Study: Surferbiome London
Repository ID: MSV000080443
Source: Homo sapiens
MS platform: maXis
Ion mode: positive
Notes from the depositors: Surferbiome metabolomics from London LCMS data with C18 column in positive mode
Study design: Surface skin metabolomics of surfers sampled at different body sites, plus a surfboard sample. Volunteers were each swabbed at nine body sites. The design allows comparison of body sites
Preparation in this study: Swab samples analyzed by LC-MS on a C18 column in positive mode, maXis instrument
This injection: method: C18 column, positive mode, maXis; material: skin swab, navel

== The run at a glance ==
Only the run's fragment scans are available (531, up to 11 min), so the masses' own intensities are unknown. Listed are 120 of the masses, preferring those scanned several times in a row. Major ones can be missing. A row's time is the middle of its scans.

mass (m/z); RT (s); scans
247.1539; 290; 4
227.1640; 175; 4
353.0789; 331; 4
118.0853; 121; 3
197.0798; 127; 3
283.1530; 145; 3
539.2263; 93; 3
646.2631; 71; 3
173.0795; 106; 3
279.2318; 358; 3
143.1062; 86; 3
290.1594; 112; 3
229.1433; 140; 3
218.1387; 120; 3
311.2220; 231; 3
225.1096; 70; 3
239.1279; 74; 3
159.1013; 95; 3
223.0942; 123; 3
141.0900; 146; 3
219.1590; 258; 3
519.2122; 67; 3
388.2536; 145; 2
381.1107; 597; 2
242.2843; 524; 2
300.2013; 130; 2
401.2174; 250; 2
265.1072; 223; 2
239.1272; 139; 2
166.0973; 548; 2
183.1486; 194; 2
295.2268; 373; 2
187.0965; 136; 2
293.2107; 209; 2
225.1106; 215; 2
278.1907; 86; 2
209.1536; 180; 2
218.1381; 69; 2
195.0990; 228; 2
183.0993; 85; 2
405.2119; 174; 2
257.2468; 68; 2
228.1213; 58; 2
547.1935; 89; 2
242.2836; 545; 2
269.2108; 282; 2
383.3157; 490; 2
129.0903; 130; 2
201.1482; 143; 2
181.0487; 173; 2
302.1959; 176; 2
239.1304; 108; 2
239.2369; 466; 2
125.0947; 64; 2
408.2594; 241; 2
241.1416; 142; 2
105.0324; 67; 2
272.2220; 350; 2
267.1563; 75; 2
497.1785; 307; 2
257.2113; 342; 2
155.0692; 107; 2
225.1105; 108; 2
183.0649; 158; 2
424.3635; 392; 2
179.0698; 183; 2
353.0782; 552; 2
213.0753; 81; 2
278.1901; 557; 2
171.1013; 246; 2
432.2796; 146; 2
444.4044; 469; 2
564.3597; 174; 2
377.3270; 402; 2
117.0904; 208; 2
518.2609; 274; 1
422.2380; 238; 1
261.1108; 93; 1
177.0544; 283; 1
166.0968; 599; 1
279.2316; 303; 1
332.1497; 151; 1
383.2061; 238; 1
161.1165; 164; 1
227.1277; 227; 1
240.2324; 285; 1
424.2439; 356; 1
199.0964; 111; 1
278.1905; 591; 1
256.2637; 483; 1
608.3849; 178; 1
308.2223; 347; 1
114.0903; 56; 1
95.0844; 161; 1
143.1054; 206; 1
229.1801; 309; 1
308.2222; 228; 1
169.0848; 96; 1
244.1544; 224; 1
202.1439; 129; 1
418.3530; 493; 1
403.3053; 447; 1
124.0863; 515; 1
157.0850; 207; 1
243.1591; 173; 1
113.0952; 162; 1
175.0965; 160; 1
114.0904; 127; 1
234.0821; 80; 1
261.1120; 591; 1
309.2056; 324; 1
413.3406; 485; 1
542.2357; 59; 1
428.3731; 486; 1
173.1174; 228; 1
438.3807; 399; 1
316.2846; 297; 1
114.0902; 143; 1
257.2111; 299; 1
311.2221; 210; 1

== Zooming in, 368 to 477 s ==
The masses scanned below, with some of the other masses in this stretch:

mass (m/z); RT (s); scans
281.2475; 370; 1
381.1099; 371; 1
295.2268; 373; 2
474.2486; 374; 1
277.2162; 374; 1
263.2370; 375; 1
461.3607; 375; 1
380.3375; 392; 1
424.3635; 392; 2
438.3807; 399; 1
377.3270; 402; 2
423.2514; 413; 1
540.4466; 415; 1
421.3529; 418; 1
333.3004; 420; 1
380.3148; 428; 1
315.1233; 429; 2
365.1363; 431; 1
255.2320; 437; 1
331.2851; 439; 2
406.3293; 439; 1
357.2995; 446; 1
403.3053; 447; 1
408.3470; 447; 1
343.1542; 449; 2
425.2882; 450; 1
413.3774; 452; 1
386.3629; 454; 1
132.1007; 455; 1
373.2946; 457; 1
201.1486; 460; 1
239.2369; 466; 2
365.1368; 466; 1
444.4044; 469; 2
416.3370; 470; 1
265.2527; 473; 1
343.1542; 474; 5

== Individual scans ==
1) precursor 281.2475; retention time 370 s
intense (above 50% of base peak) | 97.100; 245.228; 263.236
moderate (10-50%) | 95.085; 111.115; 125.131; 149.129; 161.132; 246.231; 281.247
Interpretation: Composition C18H33O2+; not identified further. Likely class: Fatty Acyls.
Peak assignments:
  95.085 = C7H11+
  97.100 = C7H13+
  125.131 = C9H17+
  263.236 = C18H31O+
  281.247 = C18H33O2+ (precursor)

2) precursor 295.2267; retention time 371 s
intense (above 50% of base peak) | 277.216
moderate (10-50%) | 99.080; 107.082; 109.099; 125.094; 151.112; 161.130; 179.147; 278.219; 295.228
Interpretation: Composition C18H31O3+; not identified further. This scan alone may not settle the call.

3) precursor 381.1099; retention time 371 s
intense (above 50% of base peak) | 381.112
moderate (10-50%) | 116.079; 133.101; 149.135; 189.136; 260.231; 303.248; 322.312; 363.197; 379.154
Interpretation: Fragments with one fitting formula: 133.101 C10H13+. No formula scored well. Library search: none.

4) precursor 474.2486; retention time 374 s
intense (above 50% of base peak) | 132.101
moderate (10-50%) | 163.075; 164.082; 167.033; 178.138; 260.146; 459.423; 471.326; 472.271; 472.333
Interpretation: Tentative composition C26H36NO7+.
Peak assignments:
  132.101 = C6H14NO2+
  163.075 = C10H11O2+
  164.082 = C10H12O2+•
  167.033 = C8H7O4+

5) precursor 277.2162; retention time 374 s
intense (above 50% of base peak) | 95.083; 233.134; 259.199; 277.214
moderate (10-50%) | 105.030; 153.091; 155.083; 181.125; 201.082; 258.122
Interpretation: Tentative composition C18H29O2+. Some main peaks are unassigned, so the spectrum may be mixed.

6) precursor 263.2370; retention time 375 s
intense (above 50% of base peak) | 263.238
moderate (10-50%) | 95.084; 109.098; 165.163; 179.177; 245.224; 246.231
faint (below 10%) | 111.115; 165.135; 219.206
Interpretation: Precursor loses H2O to 245.224. Fragments with one fitting formula: 165.163 C12H21+, 95.084 C7H11+. No formula scored well. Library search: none.

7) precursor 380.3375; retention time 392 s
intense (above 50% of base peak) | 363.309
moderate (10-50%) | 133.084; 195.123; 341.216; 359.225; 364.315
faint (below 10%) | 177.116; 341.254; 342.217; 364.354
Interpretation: Likely 3,6,9,12-Tetraoxatetracosan-1-ol, CCCCCCCCCCCCOCCOCCOCCOCCO or a close isomer (C20H42O5, [M+NH4]+). Likely class: Organooxygen compounds.
Peak assignments:
  195.123 = C8H19O5+
  363.309 = C20H43O5+

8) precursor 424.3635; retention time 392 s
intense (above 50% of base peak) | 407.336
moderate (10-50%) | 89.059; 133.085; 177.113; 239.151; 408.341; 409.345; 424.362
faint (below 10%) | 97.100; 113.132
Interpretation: Tentatively Laureth-5, CCCCCCCCCCCCOCCOCCOCCOCCOCCO or a related isomer (C22H46O6, [M+NH4]+). This scan alone may not settle the call.
Peak assignments:
  97.100 = C7H13+
  113.132 = C8H17+
  407.336 = C22H47O6+
  424.362 = C22H50NO6+ (precursor)

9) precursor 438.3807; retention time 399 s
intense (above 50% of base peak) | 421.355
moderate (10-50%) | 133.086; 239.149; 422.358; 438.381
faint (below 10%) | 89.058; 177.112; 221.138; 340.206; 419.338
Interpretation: Level 4: C24H47N5O2 | [M+H]+.
Peak assignments:
  239.149 = C11H19N4O2+
  421.355 = C24H45N4O2+
  438.381 = C24H48N5O2+ (precursor)

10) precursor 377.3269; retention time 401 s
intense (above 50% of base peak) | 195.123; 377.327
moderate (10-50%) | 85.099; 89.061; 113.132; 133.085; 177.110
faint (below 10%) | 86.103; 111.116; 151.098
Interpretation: Tentative composition C21H45O5+. This scan alone may not settle the call.

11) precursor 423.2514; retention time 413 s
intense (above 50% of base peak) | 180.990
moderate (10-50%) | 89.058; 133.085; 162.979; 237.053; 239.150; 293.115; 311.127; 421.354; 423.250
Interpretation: [M+H]+ of C20H39O7P, probably dibutyl 2-dibutoxyphosphorylbutanedioate, CCCCOC(=O)CC(C(=O)OCCCC)P(=O)(OCCCC)OCCCC.
Peak assignments:
  133.085 = C6H13O3+
  162.979 = C4H4O5P+
  180.990 = C4H6O6P+
  237.053 = C8H14O6P+
  293.115 = C12H22O6P+
  423.250 = C20H40O7P+ (precursor)
Ranked candidates for C20H39O7P [M+H]+:
  dibutyl 2-dibutoxyphosphorylbutanedioate, CCCCOC(=O)CC(C(=O)OCCCC)P(=O)(OCCCC)OCCCC: 74%
  not listed: 26%

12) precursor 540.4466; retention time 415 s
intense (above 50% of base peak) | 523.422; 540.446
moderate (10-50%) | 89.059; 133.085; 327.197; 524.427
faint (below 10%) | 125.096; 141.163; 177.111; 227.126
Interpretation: Tentative composition C28H62NO8+. This scan alone may not settle the call.

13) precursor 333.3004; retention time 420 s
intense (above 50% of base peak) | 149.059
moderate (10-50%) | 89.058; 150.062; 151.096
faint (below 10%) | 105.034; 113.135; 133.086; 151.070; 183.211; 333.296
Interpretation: C19H41O4+; most likely C19H40O4 as [M+H]+. No structure assigned.

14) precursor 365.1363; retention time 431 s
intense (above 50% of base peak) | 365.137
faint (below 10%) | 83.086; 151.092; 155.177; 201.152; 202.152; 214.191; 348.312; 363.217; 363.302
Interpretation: Composition C20H22NaO5+; not identified further. This ion alone may not settle the call.

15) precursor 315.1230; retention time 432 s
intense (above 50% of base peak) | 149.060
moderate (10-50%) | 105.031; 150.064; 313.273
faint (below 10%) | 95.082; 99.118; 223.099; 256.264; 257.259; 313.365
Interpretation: Tentatively Diethylene glycol dibenzoate, O=C(OCCOCCOC(=O)c1ccccc1)c1ccccc1 or a related isomer (C18H18O5, [M+H]+).
Peak assignments:
  149.060 = C9H9O2+
Ranked candidates for C18H18O5 [M+H]+:
  Diethylene glycol dibenzoate, O=C(OCCOCCOC(=O)c1ccccc1)c1ccccc1: 43%
  not listed: 57%

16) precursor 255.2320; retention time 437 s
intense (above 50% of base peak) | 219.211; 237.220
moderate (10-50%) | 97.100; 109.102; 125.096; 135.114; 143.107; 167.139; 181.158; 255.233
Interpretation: Composition C16H31O2+; not identified further. This scan alone may not settle the call.

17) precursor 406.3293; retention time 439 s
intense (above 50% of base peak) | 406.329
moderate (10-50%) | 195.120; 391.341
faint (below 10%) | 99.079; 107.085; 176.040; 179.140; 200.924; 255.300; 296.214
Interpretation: Tentative composition C23H45NNaO3+. This ion alone may not settle the call.

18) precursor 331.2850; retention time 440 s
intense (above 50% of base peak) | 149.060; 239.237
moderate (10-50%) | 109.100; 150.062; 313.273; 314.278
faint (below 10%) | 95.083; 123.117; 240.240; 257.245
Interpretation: Composition C19H39O4+; not identified further.

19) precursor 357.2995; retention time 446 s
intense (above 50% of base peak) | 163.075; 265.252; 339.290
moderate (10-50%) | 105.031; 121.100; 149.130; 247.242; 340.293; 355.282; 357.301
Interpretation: C21H40O4, [M+H]+: MG 18:1 or an isomer (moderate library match). Double-bond position and branching are not determined. Compound class: monoacylglycerol.
Peak assignments:
  121.100 = C9H13+
  247.242 = C18H31+
  265.252 = C18H33O+
  339.290 = C21H39O3+
  357.301 = C21H41O4+ (precursor)

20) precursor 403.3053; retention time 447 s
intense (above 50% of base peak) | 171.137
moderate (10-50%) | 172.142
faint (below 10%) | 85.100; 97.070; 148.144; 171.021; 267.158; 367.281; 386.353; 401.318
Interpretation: Tentatively Triethylene glycol bis(2-ethylhexanoate), CCCCC(CC)C(=O)OCCOCCOCCOC(=O)C(CC)CCCC or a related isomer (C22H42O6, [M+H]+).
Peak assignments:
  85.100 = C6H13+
  171.137 = C10H19O2+
Ranked candidates for C22H42O6 [M+H]+:
  Triethylene glycol bis(2-ethylhexanoate), CCCCC(CC)C(=O)OCCOCCOCCOC(=O)C(CC)CCCC: 13%
  not listed: 87%

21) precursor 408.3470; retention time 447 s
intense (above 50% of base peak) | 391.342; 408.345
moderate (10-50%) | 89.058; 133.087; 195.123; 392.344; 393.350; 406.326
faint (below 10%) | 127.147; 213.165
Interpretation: Tentative composition C25H46NO3+.

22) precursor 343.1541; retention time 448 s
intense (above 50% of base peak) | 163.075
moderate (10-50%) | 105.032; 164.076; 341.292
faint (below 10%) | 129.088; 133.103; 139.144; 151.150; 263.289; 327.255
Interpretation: Likely Di(propylene glycol) dibenzoate, CC(COCC(C)OC(=O)c1ccccc1)OC(=O)c1ccccc1 or a close isomer (C20H22O5, [M+H]+). Likely class: Benzene and substituted derivatives.
Peak assignments:
  105.032 = C7H5O+
  163.075 = C10H11O2+
Ranked candidates for C20H22O5 [M+H]+:
  Di(propylene glycol) dibenzoate, CC(COCC(C)OC(=O)c1ccccc1)OC(=O)c1ccccc1: 43%
  3-(3-benzoyloxypropoxy)propyl benzoate, O=C(OCCCOCCCOC(=O)c1ccccc1)c1ccccc1: 8%
  2-(2-benzoyloxypropoxy)propyl benzoate, CC(COC(=O)c1ccccc1)OCC(C)OC(=O)c1ccccc1: 7%
  not listed: 42%

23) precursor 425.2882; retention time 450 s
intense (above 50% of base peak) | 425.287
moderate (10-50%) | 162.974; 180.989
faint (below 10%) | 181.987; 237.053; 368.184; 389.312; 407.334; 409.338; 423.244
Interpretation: Elutes with scan 20, and together they fit one molecule, C22H42O6, as [M+H]+ there and [M+Na]+ here. So this ion is probably C22H42NaO6+.

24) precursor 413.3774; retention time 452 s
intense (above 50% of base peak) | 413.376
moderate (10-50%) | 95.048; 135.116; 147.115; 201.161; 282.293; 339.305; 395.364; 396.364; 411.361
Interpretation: Composition C29H49O+; not identified further.

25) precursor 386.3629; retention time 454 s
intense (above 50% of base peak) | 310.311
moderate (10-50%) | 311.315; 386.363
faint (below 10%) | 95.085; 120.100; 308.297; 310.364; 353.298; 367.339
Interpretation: Tentative composition C23H48NO3+. This scan alone may not settle the call.
Peak assignments:
  310.311 = C20H40NO+
  386.363 = C23H48NO3+ (precursor)

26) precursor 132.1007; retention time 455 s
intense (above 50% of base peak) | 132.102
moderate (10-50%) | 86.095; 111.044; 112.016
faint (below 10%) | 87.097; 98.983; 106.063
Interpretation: Composition C6H14NO2+; not identified further.

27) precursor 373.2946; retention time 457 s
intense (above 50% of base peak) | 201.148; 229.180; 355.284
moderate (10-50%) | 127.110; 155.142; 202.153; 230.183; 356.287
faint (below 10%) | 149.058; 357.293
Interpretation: Tentative composition C21H41O5+.
Peak assignments:
  155.142 = C10H19O+
  201.148 = C11H21O3+
  229.180 = C13H25O3+
  355.284 = C21H39O4+

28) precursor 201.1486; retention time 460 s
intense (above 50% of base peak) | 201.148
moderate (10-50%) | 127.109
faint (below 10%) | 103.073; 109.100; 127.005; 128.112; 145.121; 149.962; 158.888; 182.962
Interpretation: Tentative composition C11H21O3+. May be an in-source fragment.

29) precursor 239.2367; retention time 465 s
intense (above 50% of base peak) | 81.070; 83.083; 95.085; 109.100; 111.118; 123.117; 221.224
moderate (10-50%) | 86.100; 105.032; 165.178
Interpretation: C16H31O+; most likely C16H30O as [M+H]+. No structure assigned.
Peak assignments:
  81.070 = C6H9+
  95.085 = C7H11+
  109.100 = C8H13+
  123.117 = C9H15+
  221.224 = C16H29+

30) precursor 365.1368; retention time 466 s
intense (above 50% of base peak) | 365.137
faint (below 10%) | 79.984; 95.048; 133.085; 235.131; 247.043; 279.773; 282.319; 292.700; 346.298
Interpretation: Tentative composition C20H22NaO5+. This scan alone may not settle the call.

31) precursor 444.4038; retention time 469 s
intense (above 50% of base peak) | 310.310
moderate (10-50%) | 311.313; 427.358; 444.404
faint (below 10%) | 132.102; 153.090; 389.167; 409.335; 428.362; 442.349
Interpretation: Tentative composition C26H54NO4+.
Peak assignments:
  310.310 = C20H40NO+
  444.404 = C26H54NO4+ (precursor)

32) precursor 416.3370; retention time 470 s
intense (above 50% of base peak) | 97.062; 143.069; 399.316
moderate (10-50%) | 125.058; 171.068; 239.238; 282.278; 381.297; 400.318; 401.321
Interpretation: Tentative composition C23H46NO5+. This scan alone may not settle the call.

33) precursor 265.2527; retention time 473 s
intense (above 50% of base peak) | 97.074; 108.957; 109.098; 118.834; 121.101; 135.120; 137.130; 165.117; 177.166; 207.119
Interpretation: Fragments with one fitting formula: 121.101 C9H13+. No formula scored well. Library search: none.

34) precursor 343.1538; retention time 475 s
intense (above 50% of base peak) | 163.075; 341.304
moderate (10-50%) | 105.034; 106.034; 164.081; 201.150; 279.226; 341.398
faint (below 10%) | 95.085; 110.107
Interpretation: Likely Di(propylene glycol) dibenzoate, CC(COCC(C)OC(=O)c1ccccc1)OC(=O)c1ccccc1 or a close isomer (C20H22O5, [M+H]+).

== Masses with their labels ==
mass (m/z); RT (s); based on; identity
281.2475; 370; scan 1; C18H33O2+
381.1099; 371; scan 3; not assigned
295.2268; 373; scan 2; probably C18H31O3+
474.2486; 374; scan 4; tentatively C26H36NO7+
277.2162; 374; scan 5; tentatively C18H29O2+ (the spectrum may be mixed)
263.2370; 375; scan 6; not assigned
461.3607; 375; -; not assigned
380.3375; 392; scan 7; likely 3,6,9,12-Tetraoxatetracosan-1-ol or an isomer, C20H42O5 [M+NH4]+, usually a lab contaminant
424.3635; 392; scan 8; tentatively Laureth-5 or an isomer, C22H46O6 [M+NH4]+, usually a lab contaminant
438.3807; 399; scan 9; probably C24H47N5O2 [M+H]+
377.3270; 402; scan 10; tentatively C21H45O5+
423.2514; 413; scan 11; likely dibutyl 2-dibutoxyphosphorylbutanedioate, C20H39O7P [M+H]+, usually a lab contaminant
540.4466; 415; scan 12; tentatively C28H62NO8+
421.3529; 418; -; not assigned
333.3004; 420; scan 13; probably C19H40O4 [M+H]+
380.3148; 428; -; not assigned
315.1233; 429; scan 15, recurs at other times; tentatively Diethylene glycol dibenzoate or an isomer, C18H18O5 [M+H]+, usually a lab contaminant (perhaps background, or a peak's tail)
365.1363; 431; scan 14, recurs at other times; probably C20H22NaO5+ (perhaps background, or a peak's tail)
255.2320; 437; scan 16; probably C16H31O2+
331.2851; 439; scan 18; probably C19H39O4+
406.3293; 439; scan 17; tentatively C23H45NNaO3+
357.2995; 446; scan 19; tentatively MG 18:1 or an isomer, C21H40O4 [M+H]+
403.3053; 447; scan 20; tentatively Triethylene glycol bis(2-ethylhexanoate) or an isomer, C22H42O6 [M+H]+, usually a lab contaminant
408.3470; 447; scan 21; tentatively C25H46NO3+
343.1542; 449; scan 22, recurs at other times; likely Di(propylene glycol) dibenzoate or an isomer, C20H22O5 [M+H]+, usually a lab contaminant (perhaps background, or a peak's tail)
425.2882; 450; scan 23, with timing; probably [M+Na]+ of the molecule that gives 403.3053 (tentatively Triethylene glycol bis(2-ethylhexanoate) or an isomer), usually a lab contaminant
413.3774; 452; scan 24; probably C29H49O+
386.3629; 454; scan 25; tentatively C23H48NO3+
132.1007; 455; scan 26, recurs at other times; probably C6H14NO2+ (perhaps background, or a peak's tail)
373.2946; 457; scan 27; tentatively C21H41O5+
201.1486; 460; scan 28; tentatively C11H21O3+
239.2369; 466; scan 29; probably C16H30O [M+H]+
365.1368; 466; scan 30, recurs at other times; tentatively C20H22NaO5+ (perhaps background, or a peak's tail)
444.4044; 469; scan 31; tentatively C26H54NO4+
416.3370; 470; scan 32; tentatively C23H46NO5+
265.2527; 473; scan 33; not assigned
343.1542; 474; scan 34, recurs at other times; likely Di(propylene glycol) dibenzoate or an isomer, C20H22O5 [M+H]+, usually a lab contaminant (perhaps background, or a peak's tail)

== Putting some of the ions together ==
- At 447 s, 2 masses probably come from one molecule, tentatively Triethylene glycol bis(2-ethylhexanoate) or an isomer (C22H42O6), usually a lab contaminant: 403.3053 [M+H]+ and 425.2882 [M+Na]+.